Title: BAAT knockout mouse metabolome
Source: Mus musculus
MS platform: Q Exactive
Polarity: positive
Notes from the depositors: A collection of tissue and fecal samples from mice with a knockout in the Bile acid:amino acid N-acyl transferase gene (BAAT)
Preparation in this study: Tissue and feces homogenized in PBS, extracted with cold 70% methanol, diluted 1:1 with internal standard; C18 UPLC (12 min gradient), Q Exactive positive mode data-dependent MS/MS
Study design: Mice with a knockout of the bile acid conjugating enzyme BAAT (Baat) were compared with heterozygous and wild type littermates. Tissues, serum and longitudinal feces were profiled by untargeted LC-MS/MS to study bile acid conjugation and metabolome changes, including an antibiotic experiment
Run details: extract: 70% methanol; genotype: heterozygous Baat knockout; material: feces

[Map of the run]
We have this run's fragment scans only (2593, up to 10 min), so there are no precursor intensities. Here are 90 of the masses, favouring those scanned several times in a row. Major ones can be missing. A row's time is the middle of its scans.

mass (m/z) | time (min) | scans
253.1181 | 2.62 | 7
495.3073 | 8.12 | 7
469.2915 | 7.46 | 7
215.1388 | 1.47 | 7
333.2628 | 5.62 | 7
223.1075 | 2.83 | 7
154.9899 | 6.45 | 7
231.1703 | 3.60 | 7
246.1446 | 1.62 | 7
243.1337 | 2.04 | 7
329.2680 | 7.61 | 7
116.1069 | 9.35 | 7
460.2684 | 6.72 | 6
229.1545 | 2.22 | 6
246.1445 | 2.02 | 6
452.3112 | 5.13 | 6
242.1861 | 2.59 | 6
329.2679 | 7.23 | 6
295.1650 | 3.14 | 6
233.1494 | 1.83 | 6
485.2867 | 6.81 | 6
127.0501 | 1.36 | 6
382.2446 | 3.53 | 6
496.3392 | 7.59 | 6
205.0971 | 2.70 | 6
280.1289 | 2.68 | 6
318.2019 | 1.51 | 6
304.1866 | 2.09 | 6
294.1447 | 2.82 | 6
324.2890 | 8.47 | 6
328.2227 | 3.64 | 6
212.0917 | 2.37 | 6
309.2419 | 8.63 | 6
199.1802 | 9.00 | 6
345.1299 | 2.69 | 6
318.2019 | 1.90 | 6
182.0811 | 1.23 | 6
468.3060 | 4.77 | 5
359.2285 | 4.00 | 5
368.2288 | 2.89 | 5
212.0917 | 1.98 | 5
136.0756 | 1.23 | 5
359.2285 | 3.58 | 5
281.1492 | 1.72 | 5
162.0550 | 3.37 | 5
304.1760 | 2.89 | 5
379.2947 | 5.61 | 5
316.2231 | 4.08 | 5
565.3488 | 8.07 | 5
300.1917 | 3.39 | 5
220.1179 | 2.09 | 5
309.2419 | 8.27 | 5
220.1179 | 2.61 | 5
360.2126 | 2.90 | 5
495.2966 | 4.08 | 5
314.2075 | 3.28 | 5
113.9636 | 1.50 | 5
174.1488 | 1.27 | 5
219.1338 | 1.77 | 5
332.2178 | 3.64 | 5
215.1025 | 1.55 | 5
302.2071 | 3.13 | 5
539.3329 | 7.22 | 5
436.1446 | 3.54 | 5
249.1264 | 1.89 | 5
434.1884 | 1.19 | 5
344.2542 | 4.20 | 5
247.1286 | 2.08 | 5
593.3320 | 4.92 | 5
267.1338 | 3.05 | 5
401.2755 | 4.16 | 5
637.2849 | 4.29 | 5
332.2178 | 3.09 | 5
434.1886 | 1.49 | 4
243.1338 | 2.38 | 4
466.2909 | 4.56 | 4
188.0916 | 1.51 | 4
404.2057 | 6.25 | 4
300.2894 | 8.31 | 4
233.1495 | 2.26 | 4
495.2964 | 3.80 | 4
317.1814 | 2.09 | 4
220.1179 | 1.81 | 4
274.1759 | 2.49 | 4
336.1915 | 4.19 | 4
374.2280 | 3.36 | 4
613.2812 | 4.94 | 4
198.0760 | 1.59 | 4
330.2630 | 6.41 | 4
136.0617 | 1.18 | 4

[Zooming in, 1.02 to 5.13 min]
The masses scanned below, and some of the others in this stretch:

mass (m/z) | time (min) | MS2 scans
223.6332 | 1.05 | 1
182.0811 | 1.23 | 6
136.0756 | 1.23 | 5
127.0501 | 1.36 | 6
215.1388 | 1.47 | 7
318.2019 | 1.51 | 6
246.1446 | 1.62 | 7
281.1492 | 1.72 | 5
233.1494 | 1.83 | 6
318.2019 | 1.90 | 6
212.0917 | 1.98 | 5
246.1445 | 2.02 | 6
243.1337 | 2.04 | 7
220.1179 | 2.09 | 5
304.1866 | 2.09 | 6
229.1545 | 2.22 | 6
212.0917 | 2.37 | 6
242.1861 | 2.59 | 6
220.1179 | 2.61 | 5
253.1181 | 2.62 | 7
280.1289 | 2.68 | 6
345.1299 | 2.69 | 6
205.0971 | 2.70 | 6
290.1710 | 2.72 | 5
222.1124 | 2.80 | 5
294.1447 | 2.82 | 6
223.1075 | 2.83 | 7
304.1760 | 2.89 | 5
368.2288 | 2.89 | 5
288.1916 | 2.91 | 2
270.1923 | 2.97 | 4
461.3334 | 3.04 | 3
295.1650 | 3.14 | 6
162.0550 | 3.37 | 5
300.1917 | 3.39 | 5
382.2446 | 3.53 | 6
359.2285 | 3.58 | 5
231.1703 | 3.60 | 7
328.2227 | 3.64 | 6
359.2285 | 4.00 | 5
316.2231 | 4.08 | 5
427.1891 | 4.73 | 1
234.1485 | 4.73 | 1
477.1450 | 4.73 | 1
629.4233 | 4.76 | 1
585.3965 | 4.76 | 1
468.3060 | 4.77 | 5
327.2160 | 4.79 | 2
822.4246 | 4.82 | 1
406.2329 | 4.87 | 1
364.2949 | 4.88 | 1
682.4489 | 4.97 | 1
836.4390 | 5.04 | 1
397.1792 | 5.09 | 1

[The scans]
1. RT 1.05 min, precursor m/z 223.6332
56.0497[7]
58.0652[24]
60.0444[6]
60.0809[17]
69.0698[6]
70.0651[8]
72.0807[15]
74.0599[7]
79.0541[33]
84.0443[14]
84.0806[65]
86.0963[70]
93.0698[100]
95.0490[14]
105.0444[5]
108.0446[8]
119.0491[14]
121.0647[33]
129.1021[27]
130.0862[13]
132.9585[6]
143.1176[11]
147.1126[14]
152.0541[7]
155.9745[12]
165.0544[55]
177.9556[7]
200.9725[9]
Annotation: No confident formula. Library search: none.

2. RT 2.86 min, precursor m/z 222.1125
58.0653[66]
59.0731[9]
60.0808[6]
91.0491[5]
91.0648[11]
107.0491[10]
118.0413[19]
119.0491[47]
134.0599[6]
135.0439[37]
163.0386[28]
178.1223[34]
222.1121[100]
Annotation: Composition C12H16NO3+; not identified further. Estimated probability 1.00.
Annotated peaks: m/z 58.0653 C3H8N+ | m/z 60.0808 C3H10N+ | m/z 107.0491 C7H7O+ | m/z 118.0413 C8H6O+• | m/z 119.0491 C8H7O+ | m/z 134.0599 C8H8NO+ | m/z 135.0439 C8H7O2+ | m/z 163.0386 C9H7O3+ | m/z 178.1223 C11H16NO+ | m/z 222.1121 precursor

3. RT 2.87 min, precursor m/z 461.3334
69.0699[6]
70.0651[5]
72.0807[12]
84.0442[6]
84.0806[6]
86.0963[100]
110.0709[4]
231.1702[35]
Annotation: Composition C22H45N4O6+; not identified further. Estimated probability 1.00.
Annotated peaks: m/z 69.0699 C5H9+ | m/z 70.0651 C4H8N+ | m/z 72.0807 C4H10N+ | m/z 84.0442 C4H6NO+ | m/z 84.0806 C5H10N+ | m/z 86.0963 C5H12N+ | m/z 110.0709 C5H8N3+ | m/z 231.1702 C11H23N2O3+

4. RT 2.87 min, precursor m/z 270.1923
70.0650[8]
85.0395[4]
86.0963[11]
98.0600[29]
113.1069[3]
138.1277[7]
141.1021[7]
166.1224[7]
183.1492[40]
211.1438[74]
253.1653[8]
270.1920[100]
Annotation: Likely formula C12H23N5O2 ([M+H]+, ion C12H24N5O2+). Estimated probability 1.00.
Candidates for C12H23N5O2 [M+H]+, with the chance of each: cyclo(L-Leu-Arg), CC(C)CC1NC(=O)C(CCCNC(=N)N)NC1=O: 0.44 | CCC(C)C1NC(=O)C(CCCNC(=N)N)NC1=O (in silico): 0.07 | something else: 0.49
Annotated peaks: m/z 70.0650 C4H8N+ | m/z 85.0395 C3H5N2O+ | m/z 86.0963 C5H12N+ | m/z 98.0600 C5H8NO+ | m/z 113.1069 C6H13N2+ | m/z 138.1277 C9H16N+ | m/z 141.1021 C7H13N2O+ | m/z 166.1224 C10H16NO+ | m/z 183.1492 C10H19N2O+ | m/z 211.1438 C11H19N2O2+ | m/z 253.1653 C12H21N4O2+ | m/z 270.1920 precursor

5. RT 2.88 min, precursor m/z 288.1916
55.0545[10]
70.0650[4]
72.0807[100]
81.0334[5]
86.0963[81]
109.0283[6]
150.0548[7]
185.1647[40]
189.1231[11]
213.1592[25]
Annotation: Likely formula C13H25N3O4 ([M+H]+, ion C13H26N3O4+). Estimated probability 1.00.
Candidates for C13H25N3O4 [M+H]+, with the chance of each: Val-Ile-Gly, CCC(C)C(NC(=O)C(N)C(C)C)C(=O)NCC(=O)O: 0.06 | Val-Leu-Gly, CC(C)CC(NC(=O)C(N)C(C)C)C(=O)NCC(=O)O: 0.04 | something else: 0.90
Annotated peaks: m/z 55.0545 C4H7+ | m/z 70.0650 C4H8N+ | m/z 72.0807 C4H10N+ | m/z 81.0334 C5H5O+ | m/z 86.0963 C5H12N+ | m/z 109.0283 C6H5O2+ | m/z 150.0548 C8H8NO2+ | m/z 185.1647 C10H21N2O+ | m/z 189.1231 C8H17N2O3+ | m/z 213.1592 C11H21N2O2+

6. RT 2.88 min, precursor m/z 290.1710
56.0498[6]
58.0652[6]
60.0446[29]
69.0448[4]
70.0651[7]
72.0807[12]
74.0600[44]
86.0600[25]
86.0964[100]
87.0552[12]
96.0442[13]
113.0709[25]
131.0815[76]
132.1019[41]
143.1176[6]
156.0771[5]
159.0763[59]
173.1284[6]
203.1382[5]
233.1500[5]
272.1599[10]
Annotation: Likely formula C12H23N3O5 ([M+H]+, ion C12H24N3O5+). Estimated probability 1.00.
Candidates for C12H23N3O5 [M+H]+, with the chance of each: Gly-Thr-Leu, CC(C)CC(NC(=O)C(NC(=O)CN)C(C)O)C(=O)O: 0.15 | Gly-Thr-Ile, CCC(C)C(NC(=O)C(NC(=O)CN)C(C)O)C(=O)O: 0.03 | something else: 0.82
Annotated peaks: m/z 56.0498 C3H6N+ | m/z 58.0652 C3H8N+ | m/z 60.0446 C2H6NO+ | m/z 69.0448 C3H5N2+ | m/z 70.0651 C4H8N+ | m/z 72.0807 C4H10N+ | m/z 74.0600 C3H8NO+ | m/z 86.0600 C4H8NO+ | m/z 86.0964 C5H12N+ | m/z 87.0552 C3H7N2O+ | m/z 96.0442 C5H6NO+ | m/z 113.0709 C5H9N2O+ | m/z 131.0815 C5H11N2O2+ | m/z 132.1019 C6H14NO2+ | m/z 143.1176 C7H15N2O+ | m/z 156.0771 C6H10N3O2+ | m/z 159.0763 C6H11N2O3+ | m/z 173.1284 C8H17N2O2+ | m/z 203.1382 C9H19N2O3+ | m/z 233.1500 C10H21N2O4+ | m/z 272.1599 C12H22N3O4+

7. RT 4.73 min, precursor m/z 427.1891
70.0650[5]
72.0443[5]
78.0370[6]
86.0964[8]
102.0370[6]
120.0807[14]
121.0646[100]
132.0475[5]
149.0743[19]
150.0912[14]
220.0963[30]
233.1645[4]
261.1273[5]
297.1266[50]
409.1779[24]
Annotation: Likely formula C20H30N2O6S ([M+H]+, ion C20H31N2O6S+). Estimated probability 0.96.
Annotated peaks: m/z 70.0650 C4H8N+ | m/z 72.0443 C3H6NO+ | m/z 78.0370 C2H8NS+ | m/z 86.0964 C5H12N+ | m/z 102.0370 C4H8NS+ | m/z 120.0807 C8H10N+ | m/z 121.0646 C8H9O+ | m/z 132.0475 C5H10NOS+ | m/z 149.0743 C5H13N2OS+ | m/z 150.0912 C9H12NO+ | m/z 220.0963 C12H14NO3+ | m/z 233.1645 C14H21N2O+ | m/z 297.1266 C14H21N2O3S+ | m/z 409.1779 C20H29N2O5S+

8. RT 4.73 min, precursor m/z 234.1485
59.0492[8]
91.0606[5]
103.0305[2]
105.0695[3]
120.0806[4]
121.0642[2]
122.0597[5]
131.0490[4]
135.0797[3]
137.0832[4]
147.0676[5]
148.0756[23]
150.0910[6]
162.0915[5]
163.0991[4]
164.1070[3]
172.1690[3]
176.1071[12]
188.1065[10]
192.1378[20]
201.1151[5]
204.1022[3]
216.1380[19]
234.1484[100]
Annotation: Composition C14H20NO2+; not identified further. Estimated probability 0.97.
Annotated peaks: m/z 59.0492 C3H7O+ | m/z 105.0695 C8H9+ | m/z 120.0806 C8H10N+ | m/z 121.0642 C8H9O+ | m/z 122.0597 C7H8NO+ | m/z 131.0490 C9H7O+ | m/z 135.0797 C9H11O+ | m/z 137.0832 C8H11NO+• | m/z 147.0676 C9H9NO+• | m/z 148.0756 C9H10NO+ | m/z 150.0910 C9H12NO+ | m/z 162.0915 C10H12NO+ | m/z 163.0991 C10H13NO+• | m/z 164.1070 C10H14NO+ | m/z 176.1071 C11H14NO+ | m/z 188.1065 C12H14NO+ | m/z 192.1378 C12H18NO+ | m/z 201.1151 C13H15NO+• | m/z 204.1022 C12H14NO2+ | m/z 216.1380 C14H18NO+ | m/z 234.1484 precursor

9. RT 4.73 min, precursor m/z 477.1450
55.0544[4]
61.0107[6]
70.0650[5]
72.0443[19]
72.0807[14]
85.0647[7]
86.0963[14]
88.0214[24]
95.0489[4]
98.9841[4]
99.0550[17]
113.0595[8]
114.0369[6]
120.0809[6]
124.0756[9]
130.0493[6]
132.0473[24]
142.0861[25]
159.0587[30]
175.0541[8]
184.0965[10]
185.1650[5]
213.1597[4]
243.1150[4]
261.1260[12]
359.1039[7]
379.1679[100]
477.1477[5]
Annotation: Likely formula C19H29N2O8PS ([M+H]+, ion C19H30N2O8PS+). Estimated probability 0.97.
Candidates for C19H29N2O8PS [M+H]+, with the chance of each: CC(C)(COP(=O)(O)O)C(O)C(=O)NCCC(=O)NCCSC(=O)Cc1ccccc1 (in silico): 0.23 | something else: 0.77
Annotated peaks: m/z 55.0544 C4H7+ | m/z 61.0107 C2H5S+ | m/z 70.0650 C4H8N+ | m/z 72.0443 C3H6NO+ | m/z 72.0807 C4H10N+ | m/z 85.0647 C5H9O+ | m/z 86.0963 C5H12N+ | m/z 88.0214 C3H6NS+ | m/z 95.0489 C6H7O+ | m/z 98.9841 H4O4P+ | m/z 99.0550 C4H7N2O+ | m/z 113.0595 C6H9O2+ | m/z 114.0369 C5H8NS+ | m/z 120.0809 C8H10N+ | m/z 124.0756 C7H10NO+ | m/z 130.0493 C5H8NO3+ | m/z 132.0473 C5H10NOS+ | m/z 142.0861 C7H12NO2+ | m/z 159.0587 C6H11N2OS+ | m/z 184.0965 C9H14NO3+ | m/z 185.1650 C10H21N2O+ | m/z 213.1597 C11H21N2O2+ | m/z 261.1260 C11H21N2O3S+ | m/z 359.1039 C11H24N2O7PS+ | m/z 379.1679 C19H27N2O4S+ | m/z 477.1477 precursor

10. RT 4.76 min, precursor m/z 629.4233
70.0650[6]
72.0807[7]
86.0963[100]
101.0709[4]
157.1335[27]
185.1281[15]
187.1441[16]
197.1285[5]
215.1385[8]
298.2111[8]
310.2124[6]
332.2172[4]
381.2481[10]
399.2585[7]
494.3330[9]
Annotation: Likely formula C30H56N6O8 ([M+H]+, ion C30H57N6O8+). Estimated probability 0.98.
Annotated peaks: m/z 70.0650 C4H8N+ | m/z 72.0807 C4H10N+ | m/z 86.0963 C5H12N+ | m/z 101.0709 C4H9N2O+ | m/z 157.1335 C8H17N2O+ | m/z 185.1281 C9H17N2O2+ | m/z 187.1441 C9H19N2O2+ | m/z 197.1285 C10H17N2O2+ | m/z 215.1385 C10H19N2O3+ | m/z 310.2124 C16H28N3O3+ | m/z 332.2172 C15H30N3O5+ | m/z 399.2585 C19H35N4O5+ | m/z 494.3330 C25H44N5O5+

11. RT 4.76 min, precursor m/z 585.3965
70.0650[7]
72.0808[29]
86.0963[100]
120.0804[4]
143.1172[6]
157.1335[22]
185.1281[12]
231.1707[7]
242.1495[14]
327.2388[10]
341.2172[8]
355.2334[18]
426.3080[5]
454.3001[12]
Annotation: Likely formula C28H52N6O7 ([M+H]+, ion C28H53N6O7+). Estimated probability 0.98.
Annotated peaks: m/z 70.0650 C4H8N+ | m/z 72.0808 C4H10N+ | m/z 86.0963 C5H12N+ | m/z 120.0804 C8H10N+ | m/z 143.1172 C7H15N2O+ | m/z 157.1335 C8H17N2O+ | m/z 185.1281 C9H17N2O2+ | m/z 231.1707 C11H23N2O3+ | m/z 242.1495 C11H20N3O3+ | m/z 327.2388 C16H31N4O3+ | m/z 341.2172 C16H29N4O4+ | m/z 355.2334 C17H31N4O4+ | m/z 426.3080 C21H40N5O4+ | m/z 454.3001 C22H40N5O5+

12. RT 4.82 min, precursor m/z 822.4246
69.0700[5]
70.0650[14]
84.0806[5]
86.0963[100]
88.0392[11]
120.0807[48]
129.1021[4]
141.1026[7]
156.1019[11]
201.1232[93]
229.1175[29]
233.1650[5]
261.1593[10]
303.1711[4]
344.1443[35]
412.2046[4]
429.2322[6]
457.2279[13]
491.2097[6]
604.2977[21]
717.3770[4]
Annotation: Likely formula C38H59N7O13 ([M+H]+, ion C38H60N7O13+). Estimated probability 0.96.
Annotated peaks: m/z 69.0700 C5H9+ | m/z 70.0650 C4H8N+ | m/z 84.0806 C5H10N+ | m/z 86.0963 C5H12N+ | m/z 88.0392 C3H6NO2+ | m/z 120.0807 C8H10N+ | m/z 129.1021 C6H13N2O+ | m/z 141.1026 C7H13N2O+ | m/z 156.1019 C8H14NO2+ | m/z 201.1232 C9H17N2O3+ | m/z 229.1175 C10H17N2O4+ | m/z 233.1650 C14H21N2O+ | m/z 261.1593 C15H21N2O2+ | m/z 303.1711 C17H23N2O3+ | m/z 491.2097 C18H31N6O10+

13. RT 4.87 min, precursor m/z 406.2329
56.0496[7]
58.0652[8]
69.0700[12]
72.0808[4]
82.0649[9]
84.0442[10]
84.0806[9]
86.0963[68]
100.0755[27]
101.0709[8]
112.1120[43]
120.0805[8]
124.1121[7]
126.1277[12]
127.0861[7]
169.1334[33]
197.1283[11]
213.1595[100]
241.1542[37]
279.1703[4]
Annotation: Likely formula C21H31N3O5 ([M+H]+, ion C21H32N3O5+). Estimated probability 0.97.
Annotated peaks: m/z 56.0496 C3H6N+ | m/z 58.0652 C3H8N+ | m/z 69.0700 C5H9+ | m/z 72.0808 C4H10N+ | m/z 82.0649 C5H8N+ | m/z 84.0442 C4H6NO+ | m/z 84.0806 C5H10N+ | m/z 86.0963 C5H12N+ | m/z 100.0755 C5H10NO+ | m/z 101.0709 C4H9N2O+ | m/z 112.1120 C7H14N+ | m/z 120.0805 C8H10N+ | m/z 124.1121 C8H14N+ | m/z 126.1277 C8H16N+ | m/z 127.0861 C6H11N2O+ | m/z 169.1334 C9H17N2O+ | m/z 197.1283 C10H17N2O2+ | m/z 213.1595 C11H21N2O2+ | m/z 241.1542 C12H21N2O3+ | m/z 279.1703 C15H23N2O3+

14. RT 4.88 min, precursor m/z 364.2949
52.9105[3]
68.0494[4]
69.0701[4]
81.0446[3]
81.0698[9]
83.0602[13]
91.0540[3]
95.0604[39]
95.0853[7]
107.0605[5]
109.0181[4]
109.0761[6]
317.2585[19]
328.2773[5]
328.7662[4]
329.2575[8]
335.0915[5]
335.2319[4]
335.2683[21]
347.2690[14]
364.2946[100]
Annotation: Composition C21H38N3O2+; not identified further. Estimated probability 0.97.
Annotated peaks: m/z 68.0494 C4H6N+ | m/z 69.0701 C5H9+ | m/z 81.0446 C4H5N2+ | m/z 81.0698 C6H9+ | m/z 83.0602 C4H7N2+ | m/z 91.0540 C7H7+ | m/z 95.0604 C5H7N2+ | m/z 95.0853 C7H11+ | m/z 107.0605 C6H7N2+ | m/z 109.0761 C6H9N2+ | m/z 317.2585 C20H33N2O+ | m/z 329.2575 C21H33N2O+ | m/z 335.2683 C20H35N2O2+ | m/z 347.2690 C21H35N2O2+ | m/z 364.2946 precursor

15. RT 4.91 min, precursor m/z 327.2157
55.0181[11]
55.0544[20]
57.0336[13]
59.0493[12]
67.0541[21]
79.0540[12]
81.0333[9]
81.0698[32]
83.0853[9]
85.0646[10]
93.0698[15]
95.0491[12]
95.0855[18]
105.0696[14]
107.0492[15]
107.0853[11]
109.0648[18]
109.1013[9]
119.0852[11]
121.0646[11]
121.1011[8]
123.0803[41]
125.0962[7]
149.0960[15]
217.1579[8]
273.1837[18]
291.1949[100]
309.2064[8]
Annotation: Composition C18H31O5+; not identified further. Estimated probability 1.00.
Annotated peaks: m/z 55.0181 C3H3O+ | m/z 55.0544 C4H7+ | m/z 57.0336 C3H5O+ | m/z 59.0493 C3H7O+ | m/z 67.0541 C5H7+ | m/z 79.0540 C6H7+ | m/z 81.0333 C5H5O+ | m/z 81.0698 C6H9+ | m/z 83.0853 C6H11+ | m/z 85.0646 C5H9O+ | m/z 93.0698 C7H9+ | m/z 95.0491 C6H7O+ | m/z 95.0855 C7H11+ | m/z 105.0696 C8H9+ | m/z 107.0492 C7H7O+ | m/z 107.0853 C8H11+ | m/z 109.0648 C7H9O+ | m/z 109.1013 C8H13+ | m/z 119.0852 C9H11+ | m/z 121.0646 C8H9O+ | m/z 121.1011 C9H13+ | m/z 123.0803 C8H11O+ | m/z 125.0962 C8H13O+ | m/z 149.0960 C10H13O+ | m/z 217.1579 C15H21O+ | m/z 273.1837 C18H25O2+ | m/z 291.1949 C18H27O3+ | m/z 309.2064 C18H29O4+

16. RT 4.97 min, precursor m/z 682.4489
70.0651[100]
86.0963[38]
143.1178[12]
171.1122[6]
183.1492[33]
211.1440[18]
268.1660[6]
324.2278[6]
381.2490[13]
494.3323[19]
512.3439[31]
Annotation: Likely formula C33H59N7O8 ([M+H]+, ion C33H60N7O8+). Estimated probability 0.99.
Annotated peaks: m/z 70.0651 C4H8N+ | m/z 86.0963 C5H12N+ | m/z 143.1178 C7H15N2O+ | m/z 171.1122 C8H15N2O2+ | m/z 183.1492 C10H19N2O+ | m/z 211.1440 C11H19N2O2+ | m/z 268.1660 C13H22N3O3+ | m/z 324.2278 C17H30N3O3+ | m/z 494.3323 C25H44N5O5+ | m/z 512.3439 C25H46N5O6+

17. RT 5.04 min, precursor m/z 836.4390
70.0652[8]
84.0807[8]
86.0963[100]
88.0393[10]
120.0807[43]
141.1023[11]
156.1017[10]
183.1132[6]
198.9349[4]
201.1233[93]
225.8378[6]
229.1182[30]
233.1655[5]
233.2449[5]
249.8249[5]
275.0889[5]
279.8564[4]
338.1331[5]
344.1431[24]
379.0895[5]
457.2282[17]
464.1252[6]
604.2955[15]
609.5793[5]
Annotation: Likely formula C39H61N7O13 ([M+H]+, ion C39H62N7O13+). Estimated probability 0.93.
Annotated peaks: m/z 70.0652 C4H8N+ | m/z 84.0807 C5H10N+ | m/z 86.0963 C5H12N+ | m/z 88.0393 C3H6NO2+ | m/z 120.0807 C8H10N+ | m/z 141.1023 C7H13N2O+ | m/z 156.1017 C8H14NO2+ | m/z 183.1132 C9H15N2O2+ | m/z 201.1233 C9H17N2O3+ | m/z 229.1182 C10H17N2O4+ | m/z 233.1655 C14H21N2O+ | m/z 233.2449 C10H29N6+ | m/z 275.0889 C11H11N6O3+ | m/z 344.1431 C26H18N+ | m/z 464.1252 C15H22N5O12+

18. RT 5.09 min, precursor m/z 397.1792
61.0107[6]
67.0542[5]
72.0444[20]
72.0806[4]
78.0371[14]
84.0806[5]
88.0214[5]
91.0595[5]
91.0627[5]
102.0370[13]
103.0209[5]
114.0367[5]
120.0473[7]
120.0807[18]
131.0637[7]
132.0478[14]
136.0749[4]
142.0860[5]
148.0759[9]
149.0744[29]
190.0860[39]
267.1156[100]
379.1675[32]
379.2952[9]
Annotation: Likely formula C19H28N2O5S ([M+H]+, ion C19H29N2O5S+). Estimated probability 0.99.
Candidates for C19H28N2O5S [M+H]+, with the chance of each: CC(C)(CO)C(O)C(=O)NCCC(=O)NCCSC(=O)Cc1ccccc1 (in silico): 0.24 | something else: 0.76
Annotated peaks: m/z 61.0107 C2H5S+ | m/z 67.0542 C5H7+ | m/z 72.0444 C3H6NO+ | m/z 72.0806 C4H10N+ | m/z 78.0371 C2H8NS+ | m/z 84.0806 C5H10N+ | m/z 88.0214 C3H6NS+ | m/z 102.0370 C4H8NS+ | m/z 103.0209 C4H7OS+ | m/z 114.0367 C5H8NS+ | m/z 120.0473 C4H10NOS+ | m/z 120.0807 C8H10N+ | m/z 131.0637 C5H11N2S+ | m/z 132.0478 C5H10NOS+ | m/z 136.0749 C8H10NO+ | m/z 142.0860 C7H12NO2+ | m/z 148.0759 C9H10NO+ | m/z 149.0744 C5H13N2OS+ | m/z 190.0860 C11H12NO2+ | m/z 267.1156 C13H19N2O2S+ | m/z 379.1675 C19H27N2O4S+

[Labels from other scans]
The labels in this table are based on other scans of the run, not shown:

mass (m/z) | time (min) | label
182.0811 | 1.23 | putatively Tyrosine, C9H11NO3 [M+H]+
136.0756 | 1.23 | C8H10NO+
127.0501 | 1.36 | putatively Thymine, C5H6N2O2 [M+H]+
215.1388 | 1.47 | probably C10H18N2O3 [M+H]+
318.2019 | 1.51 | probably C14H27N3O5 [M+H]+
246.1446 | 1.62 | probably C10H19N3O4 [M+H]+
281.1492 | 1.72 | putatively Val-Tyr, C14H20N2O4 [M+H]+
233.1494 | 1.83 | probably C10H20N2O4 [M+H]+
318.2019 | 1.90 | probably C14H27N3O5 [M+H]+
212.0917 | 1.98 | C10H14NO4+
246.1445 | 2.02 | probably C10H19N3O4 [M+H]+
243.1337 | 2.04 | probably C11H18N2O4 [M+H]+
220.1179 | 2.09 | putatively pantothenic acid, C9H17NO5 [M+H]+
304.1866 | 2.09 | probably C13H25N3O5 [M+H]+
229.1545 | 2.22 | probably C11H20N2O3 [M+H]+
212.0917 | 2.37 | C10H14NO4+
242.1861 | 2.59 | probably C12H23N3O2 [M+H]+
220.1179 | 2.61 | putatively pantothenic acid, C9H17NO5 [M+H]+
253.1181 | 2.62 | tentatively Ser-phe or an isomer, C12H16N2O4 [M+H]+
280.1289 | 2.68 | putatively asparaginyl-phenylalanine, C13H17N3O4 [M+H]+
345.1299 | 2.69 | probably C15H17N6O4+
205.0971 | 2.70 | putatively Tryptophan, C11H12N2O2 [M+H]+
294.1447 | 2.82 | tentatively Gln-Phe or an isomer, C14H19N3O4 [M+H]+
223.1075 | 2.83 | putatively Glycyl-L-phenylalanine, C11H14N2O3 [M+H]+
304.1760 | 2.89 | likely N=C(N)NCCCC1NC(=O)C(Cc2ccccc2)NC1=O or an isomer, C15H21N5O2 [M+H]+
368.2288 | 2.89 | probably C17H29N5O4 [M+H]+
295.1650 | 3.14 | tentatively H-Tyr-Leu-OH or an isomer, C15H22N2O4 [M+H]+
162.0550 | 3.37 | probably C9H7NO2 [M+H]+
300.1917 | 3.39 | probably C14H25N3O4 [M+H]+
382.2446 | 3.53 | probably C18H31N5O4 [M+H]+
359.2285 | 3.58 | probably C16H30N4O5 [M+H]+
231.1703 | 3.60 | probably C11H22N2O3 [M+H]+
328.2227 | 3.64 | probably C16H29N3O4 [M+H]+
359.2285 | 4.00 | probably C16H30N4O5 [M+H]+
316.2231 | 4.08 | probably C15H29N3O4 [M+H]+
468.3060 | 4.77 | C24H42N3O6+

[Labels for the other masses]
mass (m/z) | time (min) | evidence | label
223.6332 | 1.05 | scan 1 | unassigned
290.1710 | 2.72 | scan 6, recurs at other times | probably C12H23N3O5 [M+H]+ (perhaps background, or a peak's tail)
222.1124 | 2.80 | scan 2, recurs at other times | C12H16NO3+ (perhaps background, or a peak's tail)
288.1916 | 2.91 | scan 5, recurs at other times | probably C13H25N3O4 [M+H]+ (perhaps background, or a peak's tail)
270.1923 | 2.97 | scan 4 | probably C12H23N5O2 [M+H]+
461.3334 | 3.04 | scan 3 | C22H45N4O6+
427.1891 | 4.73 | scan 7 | probably C20H30N2O6S [M+H]+
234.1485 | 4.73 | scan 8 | C14H20NO2+
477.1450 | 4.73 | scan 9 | probably C19H29N2O8PS [M+H]+
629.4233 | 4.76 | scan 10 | probably C30H56N6O8 [M+H]+
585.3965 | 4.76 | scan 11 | probably C28H52N6O7 [M+H]+
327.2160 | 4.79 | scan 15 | C18H31O5+
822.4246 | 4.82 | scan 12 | probably C38H59N7O13 [M+H]+
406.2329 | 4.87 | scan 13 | probably C21H31N3O5 [M+H]+
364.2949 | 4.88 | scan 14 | C21H38N3O2+
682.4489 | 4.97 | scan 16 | probably C33H59N7O8 [M+H]+
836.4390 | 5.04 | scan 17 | probably C39H61N7O13 [M+H]+
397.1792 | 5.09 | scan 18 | probably C19H28N2O5S [M+H]+